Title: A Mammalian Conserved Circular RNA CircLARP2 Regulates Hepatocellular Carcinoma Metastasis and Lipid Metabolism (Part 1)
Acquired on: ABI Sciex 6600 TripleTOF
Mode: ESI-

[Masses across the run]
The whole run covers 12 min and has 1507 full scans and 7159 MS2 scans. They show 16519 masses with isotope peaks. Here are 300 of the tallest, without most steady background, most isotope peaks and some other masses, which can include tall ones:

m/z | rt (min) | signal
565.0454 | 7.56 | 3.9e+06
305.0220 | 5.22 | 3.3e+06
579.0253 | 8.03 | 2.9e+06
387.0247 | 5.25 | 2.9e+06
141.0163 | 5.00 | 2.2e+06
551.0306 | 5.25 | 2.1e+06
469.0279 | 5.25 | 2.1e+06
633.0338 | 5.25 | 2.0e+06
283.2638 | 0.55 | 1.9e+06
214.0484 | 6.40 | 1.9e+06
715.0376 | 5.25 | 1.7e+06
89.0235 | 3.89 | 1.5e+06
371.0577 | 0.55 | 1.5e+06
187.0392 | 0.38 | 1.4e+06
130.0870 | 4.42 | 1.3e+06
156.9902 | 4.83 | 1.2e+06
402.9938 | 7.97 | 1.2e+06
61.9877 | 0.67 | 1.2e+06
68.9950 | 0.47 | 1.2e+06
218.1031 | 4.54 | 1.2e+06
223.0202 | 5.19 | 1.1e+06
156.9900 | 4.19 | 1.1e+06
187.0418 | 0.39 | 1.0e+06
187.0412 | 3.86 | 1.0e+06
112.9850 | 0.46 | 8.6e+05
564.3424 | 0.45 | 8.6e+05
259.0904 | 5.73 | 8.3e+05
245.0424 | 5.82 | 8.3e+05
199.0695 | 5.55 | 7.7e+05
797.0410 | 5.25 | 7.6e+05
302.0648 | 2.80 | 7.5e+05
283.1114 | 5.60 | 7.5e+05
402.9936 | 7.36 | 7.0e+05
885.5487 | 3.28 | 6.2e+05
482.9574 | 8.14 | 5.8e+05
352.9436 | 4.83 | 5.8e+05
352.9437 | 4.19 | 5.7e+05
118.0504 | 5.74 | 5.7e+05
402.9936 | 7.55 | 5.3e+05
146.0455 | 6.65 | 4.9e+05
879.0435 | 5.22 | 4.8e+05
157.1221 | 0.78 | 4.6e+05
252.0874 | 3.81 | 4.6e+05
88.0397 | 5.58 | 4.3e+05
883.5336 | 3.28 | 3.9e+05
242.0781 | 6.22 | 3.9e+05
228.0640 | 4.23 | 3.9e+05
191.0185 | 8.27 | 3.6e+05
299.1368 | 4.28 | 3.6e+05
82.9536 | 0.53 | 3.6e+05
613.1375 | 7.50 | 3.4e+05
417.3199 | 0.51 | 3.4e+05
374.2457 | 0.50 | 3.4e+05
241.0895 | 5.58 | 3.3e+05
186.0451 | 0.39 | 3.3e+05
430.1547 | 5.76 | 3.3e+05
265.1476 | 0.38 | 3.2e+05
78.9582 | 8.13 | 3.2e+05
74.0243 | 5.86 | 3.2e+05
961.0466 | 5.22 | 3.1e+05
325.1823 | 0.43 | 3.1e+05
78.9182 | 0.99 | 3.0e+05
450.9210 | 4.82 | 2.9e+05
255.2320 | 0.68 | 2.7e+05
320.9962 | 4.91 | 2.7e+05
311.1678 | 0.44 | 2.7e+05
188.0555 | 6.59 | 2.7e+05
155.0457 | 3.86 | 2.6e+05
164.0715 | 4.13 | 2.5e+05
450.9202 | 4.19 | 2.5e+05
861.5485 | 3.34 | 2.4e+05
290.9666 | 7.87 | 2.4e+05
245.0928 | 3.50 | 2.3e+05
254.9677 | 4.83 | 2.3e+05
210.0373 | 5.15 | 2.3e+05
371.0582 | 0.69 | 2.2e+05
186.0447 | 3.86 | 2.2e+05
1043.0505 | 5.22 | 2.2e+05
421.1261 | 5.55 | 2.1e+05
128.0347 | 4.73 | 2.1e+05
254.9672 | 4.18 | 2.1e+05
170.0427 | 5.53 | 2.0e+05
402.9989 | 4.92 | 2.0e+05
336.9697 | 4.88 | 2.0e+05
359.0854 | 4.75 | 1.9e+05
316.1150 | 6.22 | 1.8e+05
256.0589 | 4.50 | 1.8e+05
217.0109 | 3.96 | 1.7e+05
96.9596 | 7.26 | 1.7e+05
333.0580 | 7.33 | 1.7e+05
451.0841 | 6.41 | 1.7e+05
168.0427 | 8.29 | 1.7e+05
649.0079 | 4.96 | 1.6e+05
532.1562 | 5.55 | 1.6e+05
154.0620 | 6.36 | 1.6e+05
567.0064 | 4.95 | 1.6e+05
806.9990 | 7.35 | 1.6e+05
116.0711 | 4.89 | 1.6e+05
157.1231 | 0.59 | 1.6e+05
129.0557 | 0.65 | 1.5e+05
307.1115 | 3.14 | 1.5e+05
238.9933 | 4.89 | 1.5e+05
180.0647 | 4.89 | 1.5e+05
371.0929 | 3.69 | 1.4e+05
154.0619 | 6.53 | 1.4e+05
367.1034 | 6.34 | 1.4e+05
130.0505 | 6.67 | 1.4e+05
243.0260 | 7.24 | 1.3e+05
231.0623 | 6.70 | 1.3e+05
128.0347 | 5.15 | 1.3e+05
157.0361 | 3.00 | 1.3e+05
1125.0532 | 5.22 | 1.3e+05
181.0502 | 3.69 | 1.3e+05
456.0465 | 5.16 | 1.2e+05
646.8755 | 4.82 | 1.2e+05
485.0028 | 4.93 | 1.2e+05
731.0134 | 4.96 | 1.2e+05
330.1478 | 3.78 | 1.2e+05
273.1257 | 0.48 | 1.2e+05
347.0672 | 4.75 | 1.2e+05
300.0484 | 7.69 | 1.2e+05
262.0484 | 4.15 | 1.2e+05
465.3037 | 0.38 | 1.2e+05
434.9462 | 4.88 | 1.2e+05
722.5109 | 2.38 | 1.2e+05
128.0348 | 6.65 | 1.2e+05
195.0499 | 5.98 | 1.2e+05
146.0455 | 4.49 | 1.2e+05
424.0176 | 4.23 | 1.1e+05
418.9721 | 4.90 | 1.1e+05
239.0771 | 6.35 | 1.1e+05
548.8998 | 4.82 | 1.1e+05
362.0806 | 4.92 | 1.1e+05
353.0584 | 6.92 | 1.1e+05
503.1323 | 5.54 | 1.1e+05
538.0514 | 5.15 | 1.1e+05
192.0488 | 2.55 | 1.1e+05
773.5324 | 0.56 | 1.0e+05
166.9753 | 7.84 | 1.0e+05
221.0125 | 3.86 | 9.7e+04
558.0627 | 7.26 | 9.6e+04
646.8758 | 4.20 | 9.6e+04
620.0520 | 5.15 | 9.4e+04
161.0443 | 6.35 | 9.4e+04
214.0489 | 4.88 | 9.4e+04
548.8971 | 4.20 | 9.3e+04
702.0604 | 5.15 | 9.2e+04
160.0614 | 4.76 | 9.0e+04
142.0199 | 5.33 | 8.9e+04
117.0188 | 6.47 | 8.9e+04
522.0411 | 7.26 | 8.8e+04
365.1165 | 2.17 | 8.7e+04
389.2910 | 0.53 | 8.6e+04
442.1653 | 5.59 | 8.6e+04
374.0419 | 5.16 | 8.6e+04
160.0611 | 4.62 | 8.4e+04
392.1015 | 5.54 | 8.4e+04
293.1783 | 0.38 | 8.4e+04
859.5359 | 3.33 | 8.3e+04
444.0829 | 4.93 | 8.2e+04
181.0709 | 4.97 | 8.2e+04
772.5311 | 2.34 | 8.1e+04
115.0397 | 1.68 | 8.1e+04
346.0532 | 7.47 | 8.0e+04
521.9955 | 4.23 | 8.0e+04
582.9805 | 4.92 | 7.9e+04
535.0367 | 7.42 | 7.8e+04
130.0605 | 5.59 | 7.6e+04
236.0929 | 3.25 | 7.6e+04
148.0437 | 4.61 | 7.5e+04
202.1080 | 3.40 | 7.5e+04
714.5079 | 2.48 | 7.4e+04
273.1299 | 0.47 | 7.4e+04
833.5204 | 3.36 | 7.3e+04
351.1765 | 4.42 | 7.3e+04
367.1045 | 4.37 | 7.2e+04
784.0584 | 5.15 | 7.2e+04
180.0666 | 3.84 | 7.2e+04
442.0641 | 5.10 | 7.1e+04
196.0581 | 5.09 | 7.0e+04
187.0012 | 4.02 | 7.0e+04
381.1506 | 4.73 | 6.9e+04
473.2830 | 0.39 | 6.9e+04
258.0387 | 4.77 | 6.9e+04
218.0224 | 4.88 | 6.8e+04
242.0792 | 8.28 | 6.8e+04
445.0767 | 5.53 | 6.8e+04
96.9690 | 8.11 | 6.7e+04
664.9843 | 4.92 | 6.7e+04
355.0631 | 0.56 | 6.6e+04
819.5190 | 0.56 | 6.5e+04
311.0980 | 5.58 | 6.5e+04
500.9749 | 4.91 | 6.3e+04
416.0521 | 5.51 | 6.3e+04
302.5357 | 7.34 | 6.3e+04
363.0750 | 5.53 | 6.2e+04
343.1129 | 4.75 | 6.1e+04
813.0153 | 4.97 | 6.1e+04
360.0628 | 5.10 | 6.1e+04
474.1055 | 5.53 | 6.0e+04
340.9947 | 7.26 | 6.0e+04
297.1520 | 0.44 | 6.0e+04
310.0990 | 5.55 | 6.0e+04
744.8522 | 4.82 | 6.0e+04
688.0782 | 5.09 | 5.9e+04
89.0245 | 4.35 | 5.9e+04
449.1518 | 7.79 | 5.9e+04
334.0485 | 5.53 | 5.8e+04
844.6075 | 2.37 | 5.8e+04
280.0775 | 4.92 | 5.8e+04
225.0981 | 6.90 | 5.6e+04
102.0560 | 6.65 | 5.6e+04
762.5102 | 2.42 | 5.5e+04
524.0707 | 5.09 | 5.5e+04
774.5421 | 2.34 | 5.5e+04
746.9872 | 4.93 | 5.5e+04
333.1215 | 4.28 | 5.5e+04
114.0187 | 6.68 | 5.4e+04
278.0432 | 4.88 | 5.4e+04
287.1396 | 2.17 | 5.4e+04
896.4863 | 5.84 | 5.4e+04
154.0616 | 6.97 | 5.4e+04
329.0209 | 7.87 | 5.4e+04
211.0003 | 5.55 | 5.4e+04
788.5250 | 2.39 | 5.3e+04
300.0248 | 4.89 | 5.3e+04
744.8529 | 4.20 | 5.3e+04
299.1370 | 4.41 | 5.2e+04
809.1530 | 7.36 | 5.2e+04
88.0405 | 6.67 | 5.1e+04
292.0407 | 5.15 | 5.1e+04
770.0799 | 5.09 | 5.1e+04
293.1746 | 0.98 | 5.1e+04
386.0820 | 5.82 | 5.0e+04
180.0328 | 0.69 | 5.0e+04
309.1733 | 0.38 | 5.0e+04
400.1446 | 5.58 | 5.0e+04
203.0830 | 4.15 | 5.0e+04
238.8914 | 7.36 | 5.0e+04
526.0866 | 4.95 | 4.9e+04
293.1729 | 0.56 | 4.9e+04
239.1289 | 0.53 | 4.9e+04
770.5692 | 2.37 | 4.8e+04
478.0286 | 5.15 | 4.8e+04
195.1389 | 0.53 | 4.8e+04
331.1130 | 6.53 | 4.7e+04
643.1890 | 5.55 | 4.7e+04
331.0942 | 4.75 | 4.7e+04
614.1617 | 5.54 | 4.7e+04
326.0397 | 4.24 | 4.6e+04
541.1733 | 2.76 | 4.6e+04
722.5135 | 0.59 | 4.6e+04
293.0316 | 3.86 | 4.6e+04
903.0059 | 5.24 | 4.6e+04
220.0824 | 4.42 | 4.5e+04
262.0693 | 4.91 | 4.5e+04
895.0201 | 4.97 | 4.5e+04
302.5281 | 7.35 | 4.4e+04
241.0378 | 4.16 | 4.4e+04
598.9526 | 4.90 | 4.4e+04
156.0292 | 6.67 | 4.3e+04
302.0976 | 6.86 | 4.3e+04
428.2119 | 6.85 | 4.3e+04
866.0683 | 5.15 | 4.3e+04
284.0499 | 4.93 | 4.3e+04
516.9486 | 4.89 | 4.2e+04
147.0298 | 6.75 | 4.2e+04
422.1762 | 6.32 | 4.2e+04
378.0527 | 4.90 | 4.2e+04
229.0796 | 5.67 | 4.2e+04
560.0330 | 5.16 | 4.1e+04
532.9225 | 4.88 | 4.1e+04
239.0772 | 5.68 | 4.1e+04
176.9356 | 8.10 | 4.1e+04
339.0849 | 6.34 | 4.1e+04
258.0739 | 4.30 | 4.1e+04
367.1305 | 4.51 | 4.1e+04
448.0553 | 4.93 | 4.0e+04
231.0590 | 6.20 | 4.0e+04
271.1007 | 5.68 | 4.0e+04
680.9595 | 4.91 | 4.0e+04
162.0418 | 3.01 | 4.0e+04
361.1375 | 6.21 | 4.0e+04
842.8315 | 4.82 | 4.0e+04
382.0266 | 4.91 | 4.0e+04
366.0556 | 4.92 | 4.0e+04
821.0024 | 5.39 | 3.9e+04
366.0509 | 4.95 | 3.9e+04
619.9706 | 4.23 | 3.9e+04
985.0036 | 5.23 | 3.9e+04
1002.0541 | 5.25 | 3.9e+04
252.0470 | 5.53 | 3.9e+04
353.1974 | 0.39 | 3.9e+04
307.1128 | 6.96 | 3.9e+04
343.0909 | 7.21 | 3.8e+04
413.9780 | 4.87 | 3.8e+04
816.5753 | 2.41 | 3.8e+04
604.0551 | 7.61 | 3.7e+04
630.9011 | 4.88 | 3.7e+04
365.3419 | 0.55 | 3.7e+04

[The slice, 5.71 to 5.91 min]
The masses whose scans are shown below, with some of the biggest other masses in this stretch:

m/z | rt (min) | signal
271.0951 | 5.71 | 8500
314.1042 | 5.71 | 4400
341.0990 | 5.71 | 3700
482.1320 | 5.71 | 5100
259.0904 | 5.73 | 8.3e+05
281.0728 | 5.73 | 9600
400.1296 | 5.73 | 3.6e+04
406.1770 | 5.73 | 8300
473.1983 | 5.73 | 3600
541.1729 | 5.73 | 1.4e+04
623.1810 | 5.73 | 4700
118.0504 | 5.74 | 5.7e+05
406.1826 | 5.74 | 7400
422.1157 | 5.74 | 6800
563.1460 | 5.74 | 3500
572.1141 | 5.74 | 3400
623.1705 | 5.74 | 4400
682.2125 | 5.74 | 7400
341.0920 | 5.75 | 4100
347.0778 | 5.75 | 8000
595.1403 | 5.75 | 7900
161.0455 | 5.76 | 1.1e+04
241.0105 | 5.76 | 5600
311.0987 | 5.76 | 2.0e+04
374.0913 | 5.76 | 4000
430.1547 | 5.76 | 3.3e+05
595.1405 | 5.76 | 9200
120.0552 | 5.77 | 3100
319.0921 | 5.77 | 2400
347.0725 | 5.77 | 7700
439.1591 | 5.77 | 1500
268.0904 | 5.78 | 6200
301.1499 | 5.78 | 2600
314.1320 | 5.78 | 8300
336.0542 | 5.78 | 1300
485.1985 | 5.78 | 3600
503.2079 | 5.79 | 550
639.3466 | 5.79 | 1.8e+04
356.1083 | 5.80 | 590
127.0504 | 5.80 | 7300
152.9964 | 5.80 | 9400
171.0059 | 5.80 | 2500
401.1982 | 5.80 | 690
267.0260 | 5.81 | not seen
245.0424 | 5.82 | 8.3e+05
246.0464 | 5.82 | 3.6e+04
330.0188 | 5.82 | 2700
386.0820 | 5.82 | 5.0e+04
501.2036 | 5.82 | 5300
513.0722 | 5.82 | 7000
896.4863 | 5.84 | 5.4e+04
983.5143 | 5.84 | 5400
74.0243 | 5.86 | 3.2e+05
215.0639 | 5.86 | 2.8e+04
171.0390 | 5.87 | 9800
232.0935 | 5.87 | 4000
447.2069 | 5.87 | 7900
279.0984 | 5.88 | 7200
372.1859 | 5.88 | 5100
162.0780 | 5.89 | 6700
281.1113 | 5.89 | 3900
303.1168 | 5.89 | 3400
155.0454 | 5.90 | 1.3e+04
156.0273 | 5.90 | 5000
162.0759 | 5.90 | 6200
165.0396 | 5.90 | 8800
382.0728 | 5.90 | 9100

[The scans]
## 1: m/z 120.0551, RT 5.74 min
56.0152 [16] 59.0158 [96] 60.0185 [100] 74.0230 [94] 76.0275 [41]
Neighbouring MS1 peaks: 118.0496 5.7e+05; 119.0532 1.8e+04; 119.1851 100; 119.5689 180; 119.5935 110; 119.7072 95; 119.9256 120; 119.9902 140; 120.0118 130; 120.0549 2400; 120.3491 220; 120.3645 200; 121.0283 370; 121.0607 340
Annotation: Unknown. The spectrum may be mixed.

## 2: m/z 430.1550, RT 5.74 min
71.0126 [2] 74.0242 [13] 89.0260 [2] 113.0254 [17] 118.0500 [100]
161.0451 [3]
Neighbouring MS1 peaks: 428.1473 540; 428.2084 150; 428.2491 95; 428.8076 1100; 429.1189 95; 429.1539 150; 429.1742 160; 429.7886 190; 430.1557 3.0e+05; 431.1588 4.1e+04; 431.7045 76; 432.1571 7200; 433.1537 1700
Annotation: Tentative composition C15H28NO13-. Estimated probability 0.50.
Peak formulas, by exact mass:
118.0500 C4H8NO3-
113.0254 C5H5O3-
74.0242 C2H4NO2-

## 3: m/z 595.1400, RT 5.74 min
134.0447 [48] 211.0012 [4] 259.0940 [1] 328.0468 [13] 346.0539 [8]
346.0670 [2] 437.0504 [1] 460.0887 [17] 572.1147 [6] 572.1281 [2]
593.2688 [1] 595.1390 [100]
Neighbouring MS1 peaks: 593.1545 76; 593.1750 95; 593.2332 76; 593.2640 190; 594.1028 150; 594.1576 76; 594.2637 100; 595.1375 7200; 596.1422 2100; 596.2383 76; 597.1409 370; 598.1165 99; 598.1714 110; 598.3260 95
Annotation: The ion is C20H24N10O10P-. Estimated probability 0.98. Likely class: Purine nucleotides.
Peak formulas, by exact mass:
595.1390 C20H24N10O10P- precursor
134.0447 C4H8NO4-

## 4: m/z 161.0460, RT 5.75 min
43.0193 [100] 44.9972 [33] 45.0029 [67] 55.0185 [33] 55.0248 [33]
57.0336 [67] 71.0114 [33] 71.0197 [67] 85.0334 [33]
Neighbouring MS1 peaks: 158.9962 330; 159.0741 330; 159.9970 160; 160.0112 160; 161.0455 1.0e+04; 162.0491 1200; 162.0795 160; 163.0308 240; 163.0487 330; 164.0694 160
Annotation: Likely formula C6H10O5 ([M-H]-, ion C6H9O5-). Estimated probability 0.80.
Peak formulas, by exact mass:
57.0336 C3H5O- (C3H4O4 lost)
55.0185 C3H3O- (C3H6O4 lost)
44.9972 CHO2- (C5H8O3 lost)
43.0193 C2H3O- (C4H6O4 lost)
Chance of each structure for C6H10O5 [M-H]-:
4-hydroxy-2-methoxycarbonylbutanoic acid, COC(=O)C(CCO)C(=O)O (5%)
5,5-dihydroxy-2-(hydroxymethyl)oxan-4-one, O=C1CC(CO)OCC1(O)O (4%)
2-hydroxy-5-methoxy-5-oxopentanoic acid, COC(=O)CCC(O)C(=O)O (in silico) (3%)
none of these (88%)

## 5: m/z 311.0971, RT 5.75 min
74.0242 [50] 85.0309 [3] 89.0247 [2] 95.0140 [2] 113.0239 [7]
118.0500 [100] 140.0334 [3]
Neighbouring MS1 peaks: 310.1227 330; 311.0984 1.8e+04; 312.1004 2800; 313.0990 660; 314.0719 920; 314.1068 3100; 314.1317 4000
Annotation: The ion is C11H19O10-. This scan alone may not settle the call. Much of the strong signal is not assigned to this ion.

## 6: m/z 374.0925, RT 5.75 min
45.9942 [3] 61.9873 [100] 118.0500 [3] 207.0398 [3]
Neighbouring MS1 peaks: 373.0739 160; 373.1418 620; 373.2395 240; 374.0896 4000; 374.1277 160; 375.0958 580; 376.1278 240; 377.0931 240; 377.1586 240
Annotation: No annotation.

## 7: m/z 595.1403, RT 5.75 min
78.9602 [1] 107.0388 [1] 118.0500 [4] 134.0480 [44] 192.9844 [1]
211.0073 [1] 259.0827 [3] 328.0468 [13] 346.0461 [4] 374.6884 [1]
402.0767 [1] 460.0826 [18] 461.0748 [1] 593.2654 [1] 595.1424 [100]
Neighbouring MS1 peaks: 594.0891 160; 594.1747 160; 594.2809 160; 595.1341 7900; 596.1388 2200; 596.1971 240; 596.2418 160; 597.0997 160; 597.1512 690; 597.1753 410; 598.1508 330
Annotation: The ion is C20H24N10O10P-. Estimated probability 0.98. Likely class: Purine nucleotides.
Peak formulas, by exact mass:
595.1424 C20H24N10O10P- precursor
118.0500 C4H8NO3-

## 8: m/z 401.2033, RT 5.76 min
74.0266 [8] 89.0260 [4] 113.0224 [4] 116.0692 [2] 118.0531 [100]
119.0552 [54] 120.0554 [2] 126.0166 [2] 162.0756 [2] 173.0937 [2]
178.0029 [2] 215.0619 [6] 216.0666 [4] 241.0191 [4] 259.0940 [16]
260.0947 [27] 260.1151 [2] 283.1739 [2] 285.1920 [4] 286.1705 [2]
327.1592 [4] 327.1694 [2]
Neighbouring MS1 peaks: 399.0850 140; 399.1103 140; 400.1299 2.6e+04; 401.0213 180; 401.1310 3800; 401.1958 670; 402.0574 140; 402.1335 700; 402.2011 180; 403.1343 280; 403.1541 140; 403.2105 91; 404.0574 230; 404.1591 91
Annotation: Tentative composition C17H29N4O7-. Another ion of the same compound would help confirm this. Estimated probability 0.86.
Peak formulas, by exact mass:
285.1920 C13H25N4O3- (C4H4O4 lost)
259.0940 C10H15N2O6- (C7H14N2O lost)
216.0666 C12H10NO3-

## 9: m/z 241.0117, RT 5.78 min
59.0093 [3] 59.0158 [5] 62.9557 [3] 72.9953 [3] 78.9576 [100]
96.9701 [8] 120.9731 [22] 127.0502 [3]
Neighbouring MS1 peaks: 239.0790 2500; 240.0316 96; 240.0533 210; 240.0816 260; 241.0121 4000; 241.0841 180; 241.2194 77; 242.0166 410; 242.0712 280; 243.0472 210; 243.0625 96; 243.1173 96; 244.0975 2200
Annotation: Likely formula C6H11O8P ([M-H]-, ion C6H10O8P-). This scan alone may not settle the call. Estimated probability 0.79.
Peak formulas, by exact mass:
96.9701 H2O4P- (C6H8O4 lost)
78.9576 O3P- (C6H10O5 lost)

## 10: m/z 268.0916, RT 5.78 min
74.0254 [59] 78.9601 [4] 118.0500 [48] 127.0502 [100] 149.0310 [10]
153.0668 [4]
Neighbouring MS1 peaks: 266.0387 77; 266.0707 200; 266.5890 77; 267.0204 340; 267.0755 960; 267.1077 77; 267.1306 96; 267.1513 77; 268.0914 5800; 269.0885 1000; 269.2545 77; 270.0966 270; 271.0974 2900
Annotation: Small ions: 118.0500 C4H8NO3-, 74.0254 C2H4NO2-. Often a marker: 74.0254 (glycinate); isomers are possible. Candidate ion formulas, none certain: C11H14N3O5- 0.22.

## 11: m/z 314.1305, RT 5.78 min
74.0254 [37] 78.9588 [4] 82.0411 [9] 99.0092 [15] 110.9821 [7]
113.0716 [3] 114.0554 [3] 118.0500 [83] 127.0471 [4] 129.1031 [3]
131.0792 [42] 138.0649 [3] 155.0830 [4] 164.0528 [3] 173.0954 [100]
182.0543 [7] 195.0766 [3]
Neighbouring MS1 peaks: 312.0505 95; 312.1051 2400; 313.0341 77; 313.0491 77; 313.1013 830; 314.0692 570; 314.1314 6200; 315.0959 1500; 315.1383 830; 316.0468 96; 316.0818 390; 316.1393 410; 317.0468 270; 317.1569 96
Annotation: Small ions: 118.0500 C4H8NO3-, 99.0092 C4H3O3-, 74.0254 C2H4NO2-. Often a marker: 74.0254 (glycinate); isomers are possible.

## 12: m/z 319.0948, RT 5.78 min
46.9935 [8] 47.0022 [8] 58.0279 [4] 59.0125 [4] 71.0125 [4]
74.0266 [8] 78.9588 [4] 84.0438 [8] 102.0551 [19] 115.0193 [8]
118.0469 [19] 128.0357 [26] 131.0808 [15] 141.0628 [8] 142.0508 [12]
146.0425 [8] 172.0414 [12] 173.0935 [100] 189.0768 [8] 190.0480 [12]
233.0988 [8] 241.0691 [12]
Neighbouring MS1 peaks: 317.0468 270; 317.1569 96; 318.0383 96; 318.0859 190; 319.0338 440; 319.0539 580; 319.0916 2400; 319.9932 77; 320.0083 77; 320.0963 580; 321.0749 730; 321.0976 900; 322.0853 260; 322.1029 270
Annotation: Small ions: 131.0808 C5H11N2O2-, 102.0551 C4H8NO2-.

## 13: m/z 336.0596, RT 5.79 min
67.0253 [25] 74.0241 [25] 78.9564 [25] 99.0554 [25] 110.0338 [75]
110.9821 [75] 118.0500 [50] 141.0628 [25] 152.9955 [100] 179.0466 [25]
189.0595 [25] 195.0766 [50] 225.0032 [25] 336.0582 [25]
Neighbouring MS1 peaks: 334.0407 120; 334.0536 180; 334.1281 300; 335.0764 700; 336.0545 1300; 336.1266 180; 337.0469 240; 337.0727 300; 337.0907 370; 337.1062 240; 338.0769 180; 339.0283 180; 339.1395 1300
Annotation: Small ions: 118.0500 C4H8NO3-, 74.0241 C2H4NO2-. Often a marker: 74.0241 (glycinate); isomers are possible.

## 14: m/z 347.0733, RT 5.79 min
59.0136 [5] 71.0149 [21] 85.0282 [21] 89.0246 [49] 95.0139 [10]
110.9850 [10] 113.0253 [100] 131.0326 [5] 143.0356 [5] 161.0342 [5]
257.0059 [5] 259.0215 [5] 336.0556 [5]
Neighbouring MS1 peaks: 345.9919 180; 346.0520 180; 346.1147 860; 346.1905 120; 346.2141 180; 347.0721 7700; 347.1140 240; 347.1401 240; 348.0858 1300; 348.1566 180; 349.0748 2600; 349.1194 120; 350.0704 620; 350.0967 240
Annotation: Tentative composition C11H20ClO10-. Another ion of the same compound would help confirm this. Estimated probability 0.52.
Peak formulas, by exact mass:
259.0215 C7H12ClO8- (C4H8O2 lost)
257.0059 C7H10ClO8- (C4H10O2 lost)
143.0356 C6H7O4-
113.0253 C5H5O3-
110.9850 C2H4ClO3-
95.0139 C5H3O2-
89.0246 C3H5O3-
85.0282 C4H5O2-
71.0149 C3H3O2-
59.0136 C2H3O2-

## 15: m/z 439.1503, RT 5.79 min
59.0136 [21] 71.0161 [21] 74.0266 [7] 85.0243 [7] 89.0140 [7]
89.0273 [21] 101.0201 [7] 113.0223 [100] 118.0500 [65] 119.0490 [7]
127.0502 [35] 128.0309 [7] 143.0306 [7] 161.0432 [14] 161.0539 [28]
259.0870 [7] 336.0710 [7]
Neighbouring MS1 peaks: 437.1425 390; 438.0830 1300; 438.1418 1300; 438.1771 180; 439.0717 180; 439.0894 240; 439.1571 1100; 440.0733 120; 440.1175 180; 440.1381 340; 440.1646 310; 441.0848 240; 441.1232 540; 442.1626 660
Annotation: Small ions: 118.0500 C4H8NO3-, 59.0136 C2H3O2-.

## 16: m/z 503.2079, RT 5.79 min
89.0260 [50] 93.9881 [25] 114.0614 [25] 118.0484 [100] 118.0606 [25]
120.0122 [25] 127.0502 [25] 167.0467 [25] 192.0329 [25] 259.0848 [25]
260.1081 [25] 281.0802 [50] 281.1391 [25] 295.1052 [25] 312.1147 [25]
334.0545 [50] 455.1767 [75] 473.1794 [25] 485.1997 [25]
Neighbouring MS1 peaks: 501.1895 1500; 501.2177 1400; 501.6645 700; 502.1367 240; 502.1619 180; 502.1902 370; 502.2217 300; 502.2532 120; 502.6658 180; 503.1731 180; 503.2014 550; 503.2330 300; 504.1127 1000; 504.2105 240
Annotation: Candidate ion formulas, none certain: C25H29F2N4O5- 0.22.

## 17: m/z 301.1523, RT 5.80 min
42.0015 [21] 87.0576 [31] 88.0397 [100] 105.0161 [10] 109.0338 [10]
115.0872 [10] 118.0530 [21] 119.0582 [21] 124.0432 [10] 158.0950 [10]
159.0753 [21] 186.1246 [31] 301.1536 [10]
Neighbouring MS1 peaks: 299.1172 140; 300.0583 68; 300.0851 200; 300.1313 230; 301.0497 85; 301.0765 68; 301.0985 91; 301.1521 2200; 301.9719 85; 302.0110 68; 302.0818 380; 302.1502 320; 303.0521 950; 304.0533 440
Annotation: Likely formula C12H22N4O5 ([M-H]-, ion C12H21N4O5-). Estimated probability 0.97.
Peak formulas, by exact mass:
301.1536 C12H21N4O5- precursor
186.1246 C8H16N3O2- (C4H5NO3 lost)
115.0872 C5H11N2O- (C7H10N2O4 lost)
88.0397 C3H6NO2-
Chance of each structure for C12H22N4O5 [M-H]-:
CC(N)C(=O)NC(C)C(=O)NC(C)C(=O)NC(C)C(=O)O (39%)
none of these (61%)

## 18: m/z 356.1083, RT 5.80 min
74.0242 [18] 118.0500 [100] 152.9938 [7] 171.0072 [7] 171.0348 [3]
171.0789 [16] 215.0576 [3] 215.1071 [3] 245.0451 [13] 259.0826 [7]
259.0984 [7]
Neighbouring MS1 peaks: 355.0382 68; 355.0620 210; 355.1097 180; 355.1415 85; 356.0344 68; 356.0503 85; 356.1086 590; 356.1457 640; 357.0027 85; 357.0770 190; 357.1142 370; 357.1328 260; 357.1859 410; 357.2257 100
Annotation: Small ions: 118.0500 C4H8NO3-, 74.0242 C2H4NO2-. Often a marker: 74.0242 (glycinate); isomers are possible. The spectrum may be mixed.

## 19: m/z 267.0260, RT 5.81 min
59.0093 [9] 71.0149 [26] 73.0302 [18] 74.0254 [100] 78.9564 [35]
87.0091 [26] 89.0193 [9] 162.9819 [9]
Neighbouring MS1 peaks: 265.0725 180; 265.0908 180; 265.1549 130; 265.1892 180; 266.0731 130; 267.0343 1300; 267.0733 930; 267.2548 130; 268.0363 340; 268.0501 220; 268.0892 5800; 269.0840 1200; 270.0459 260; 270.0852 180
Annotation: Tentative composition C6H13NaO8P-. Another ion of the same compound would help confirm this.

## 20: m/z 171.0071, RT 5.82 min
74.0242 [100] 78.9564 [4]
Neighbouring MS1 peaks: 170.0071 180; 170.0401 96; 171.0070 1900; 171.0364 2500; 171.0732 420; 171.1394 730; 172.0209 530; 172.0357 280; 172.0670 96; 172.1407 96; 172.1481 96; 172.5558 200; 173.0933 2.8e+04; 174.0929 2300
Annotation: Tentative composition C3H8O6P-. Another ion of the same compound would help confirm this. Much of the strong signal is not assigned to this ion. The spectrum may be mixed.

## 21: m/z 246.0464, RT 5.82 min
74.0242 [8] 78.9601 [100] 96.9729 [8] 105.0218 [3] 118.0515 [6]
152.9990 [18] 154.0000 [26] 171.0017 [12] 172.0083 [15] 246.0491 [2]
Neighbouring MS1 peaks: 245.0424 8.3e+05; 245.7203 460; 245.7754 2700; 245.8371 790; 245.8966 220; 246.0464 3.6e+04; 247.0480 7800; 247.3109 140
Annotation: The ion is C6H14O8P-. The selected precursor is its M+1 isotope peak. Estimated probability 0.98.

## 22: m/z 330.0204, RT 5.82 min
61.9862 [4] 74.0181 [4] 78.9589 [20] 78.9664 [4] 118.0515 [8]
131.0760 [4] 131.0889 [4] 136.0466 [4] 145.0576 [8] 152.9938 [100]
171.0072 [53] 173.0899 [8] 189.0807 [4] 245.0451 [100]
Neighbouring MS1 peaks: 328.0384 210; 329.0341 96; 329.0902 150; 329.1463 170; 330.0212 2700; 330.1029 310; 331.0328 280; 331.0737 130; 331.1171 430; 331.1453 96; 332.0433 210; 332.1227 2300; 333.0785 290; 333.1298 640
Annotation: Candidate ion formulas, none certain: C12H13NO6PS- 0.58. The first would be C12H14NO6PS as [M-H]-. Under C12H13NO6PS-: fragment formulas: 118.0515 C4H8NO3-, 78.9589 O3P-.

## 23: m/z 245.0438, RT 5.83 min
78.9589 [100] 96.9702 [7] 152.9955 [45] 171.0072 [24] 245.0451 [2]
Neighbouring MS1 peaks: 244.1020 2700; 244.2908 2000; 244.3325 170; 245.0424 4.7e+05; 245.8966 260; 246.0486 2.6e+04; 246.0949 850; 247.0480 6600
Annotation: The ion is C6H14O8P-. Estimated probability 1.00.
Peak formulas, by exact mass:
245.0451 C6H14O8P- precursor
171.0072 C3H8O6P- (C3H6O2 lost)
152.9955 C3H6O5P- (C3H8O3 lost)
96.9702 H2O4P- (C6H12O4 lost)
78.9589 O3P- (C6H14O5 lost)

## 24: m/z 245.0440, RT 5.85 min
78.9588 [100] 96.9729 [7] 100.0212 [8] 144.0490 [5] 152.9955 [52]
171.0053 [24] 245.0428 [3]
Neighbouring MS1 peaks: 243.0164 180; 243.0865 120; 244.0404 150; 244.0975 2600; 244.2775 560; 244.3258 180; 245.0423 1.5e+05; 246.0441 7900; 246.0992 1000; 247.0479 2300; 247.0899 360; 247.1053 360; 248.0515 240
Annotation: The ion is C6H14O8P-. Estimated probability 1.00.
Peak formulas, by exact mass:
245.0428 C6H14O8P- precursor
171.0053 C3H8O6P- (C3H6O2 lost)
152.9955 C3H6O5P- (C3H8O3 lost)
78.9588 O3P- (C6H14O5 lost)

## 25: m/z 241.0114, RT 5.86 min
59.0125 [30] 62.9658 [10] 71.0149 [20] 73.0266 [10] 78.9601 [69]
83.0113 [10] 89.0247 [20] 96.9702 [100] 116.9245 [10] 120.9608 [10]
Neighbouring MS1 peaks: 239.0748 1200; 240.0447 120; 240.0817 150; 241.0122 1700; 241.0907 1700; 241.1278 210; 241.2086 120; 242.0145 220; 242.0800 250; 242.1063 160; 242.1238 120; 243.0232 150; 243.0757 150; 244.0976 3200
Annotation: Likely formula C6H11O8P ([M-H]-, ion C6H10O8P-). Estimated probability 0.81. The spectrum may be mixed.
Peak formulas, by exact mass:
96.9702 H2O4P- (C6H8O4 lost)
89.0247 C3H5O3- (C3H5O5P lost)
78.9601 O3P- (C6H10O5 lost)
71.0149 C3H3O2- (C3H7O6P lost)
59.0125 C2H3O2- (C4H7O6P lost)

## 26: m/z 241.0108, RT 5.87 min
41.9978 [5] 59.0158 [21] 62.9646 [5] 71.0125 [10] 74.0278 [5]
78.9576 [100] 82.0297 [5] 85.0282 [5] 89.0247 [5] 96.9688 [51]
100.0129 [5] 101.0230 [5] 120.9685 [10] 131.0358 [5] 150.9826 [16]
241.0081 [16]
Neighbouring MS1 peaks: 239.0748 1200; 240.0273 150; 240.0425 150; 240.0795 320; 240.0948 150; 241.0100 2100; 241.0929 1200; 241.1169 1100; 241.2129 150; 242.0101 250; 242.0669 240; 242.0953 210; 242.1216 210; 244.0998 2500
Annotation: Likely formula C6H11O8P ([M-H]-, ion C6H10O8P-). Estimated probability 0.82. The spectrum may be mixed.
Peak formulas, by exact mass:
241.0081 C6H10O8P- precursor
131.0358 C5H7O4- (CH3O4P lost)
120.9685 C2H2O4P- (C4H8O4 lost)
101.0230 C4H5O3- (C2H5O5P lost)
96.9688 H2O4P- (C6H8O4 lost)
89.0247 C3H5O3- (C3H5O5P lost)
85.0282 C4H5O2- (C2H5O6P lost)
78.9576 O3P- (C6H10O5 lost)
71.0125 C3H3O2- (C3H7O6P lost)

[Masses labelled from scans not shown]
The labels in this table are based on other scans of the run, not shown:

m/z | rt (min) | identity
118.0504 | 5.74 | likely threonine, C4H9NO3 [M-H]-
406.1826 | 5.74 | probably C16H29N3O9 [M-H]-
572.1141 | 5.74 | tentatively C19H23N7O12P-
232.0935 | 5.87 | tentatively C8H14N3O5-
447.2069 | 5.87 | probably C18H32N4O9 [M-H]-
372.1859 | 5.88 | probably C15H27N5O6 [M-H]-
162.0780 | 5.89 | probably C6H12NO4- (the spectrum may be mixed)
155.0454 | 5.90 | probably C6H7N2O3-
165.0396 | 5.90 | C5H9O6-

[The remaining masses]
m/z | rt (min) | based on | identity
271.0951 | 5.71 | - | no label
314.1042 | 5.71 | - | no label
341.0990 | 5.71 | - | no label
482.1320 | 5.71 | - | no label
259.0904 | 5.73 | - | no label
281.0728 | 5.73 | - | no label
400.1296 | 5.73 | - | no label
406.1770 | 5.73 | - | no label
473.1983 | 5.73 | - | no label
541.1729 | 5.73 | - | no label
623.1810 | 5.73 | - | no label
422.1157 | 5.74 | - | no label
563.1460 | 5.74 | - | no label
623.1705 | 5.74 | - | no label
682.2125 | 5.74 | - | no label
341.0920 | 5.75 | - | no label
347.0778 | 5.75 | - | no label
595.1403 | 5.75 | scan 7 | C20H24N10O10P-
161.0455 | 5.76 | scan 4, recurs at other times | probably C6H10O5 [M-H]- (perhaps background, or a peak's tail)
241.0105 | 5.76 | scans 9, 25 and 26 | probably C6H11O8P [M-H]-
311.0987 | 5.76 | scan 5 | probably C11H19O10- (the spectrum may be mixed)
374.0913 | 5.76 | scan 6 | no label
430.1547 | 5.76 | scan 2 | tentatively C15H28NO13-
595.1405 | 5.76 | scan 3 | C20H24N10O10P-
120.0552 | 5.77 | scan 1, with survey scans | probably an isotope peak of 118.0504
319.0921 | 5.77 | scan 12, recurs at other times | no label (perhaps background, or a peak's tail)
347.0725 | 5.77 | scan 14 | tentatively C11H20ClO10-
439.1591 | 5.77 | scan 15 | no label
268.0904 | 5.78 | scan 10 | no label
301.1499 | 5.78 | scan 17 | probably C12H22N4O5 [M-H]-
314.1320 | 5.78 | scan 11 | no label
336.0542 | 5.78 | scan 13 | no label
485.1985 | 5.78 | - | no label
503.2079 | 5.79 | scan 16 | no label
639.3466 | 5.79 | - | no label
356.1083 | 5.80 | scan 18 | no label
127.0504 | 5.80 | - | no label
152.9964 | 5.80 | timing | probably an in-source fragment of the molecule that gives 245.0424 (C6H14O8P-)
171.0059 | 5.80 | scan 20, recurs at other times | tentatively C3H8O6P- (the spectrum may be mixed) (perhaps background, or a peak's tail)
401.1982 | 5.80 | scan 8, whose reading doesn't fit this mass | no label
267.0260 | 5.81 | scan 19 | tentatively C6H13NaO8P- (not in the survey scan, so doubtful)
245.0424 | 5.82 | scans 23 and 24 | C6H14O8P-
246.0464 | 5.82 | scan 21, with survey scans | probably an isotope peak of 245.0424
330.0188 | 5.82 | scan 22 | no label
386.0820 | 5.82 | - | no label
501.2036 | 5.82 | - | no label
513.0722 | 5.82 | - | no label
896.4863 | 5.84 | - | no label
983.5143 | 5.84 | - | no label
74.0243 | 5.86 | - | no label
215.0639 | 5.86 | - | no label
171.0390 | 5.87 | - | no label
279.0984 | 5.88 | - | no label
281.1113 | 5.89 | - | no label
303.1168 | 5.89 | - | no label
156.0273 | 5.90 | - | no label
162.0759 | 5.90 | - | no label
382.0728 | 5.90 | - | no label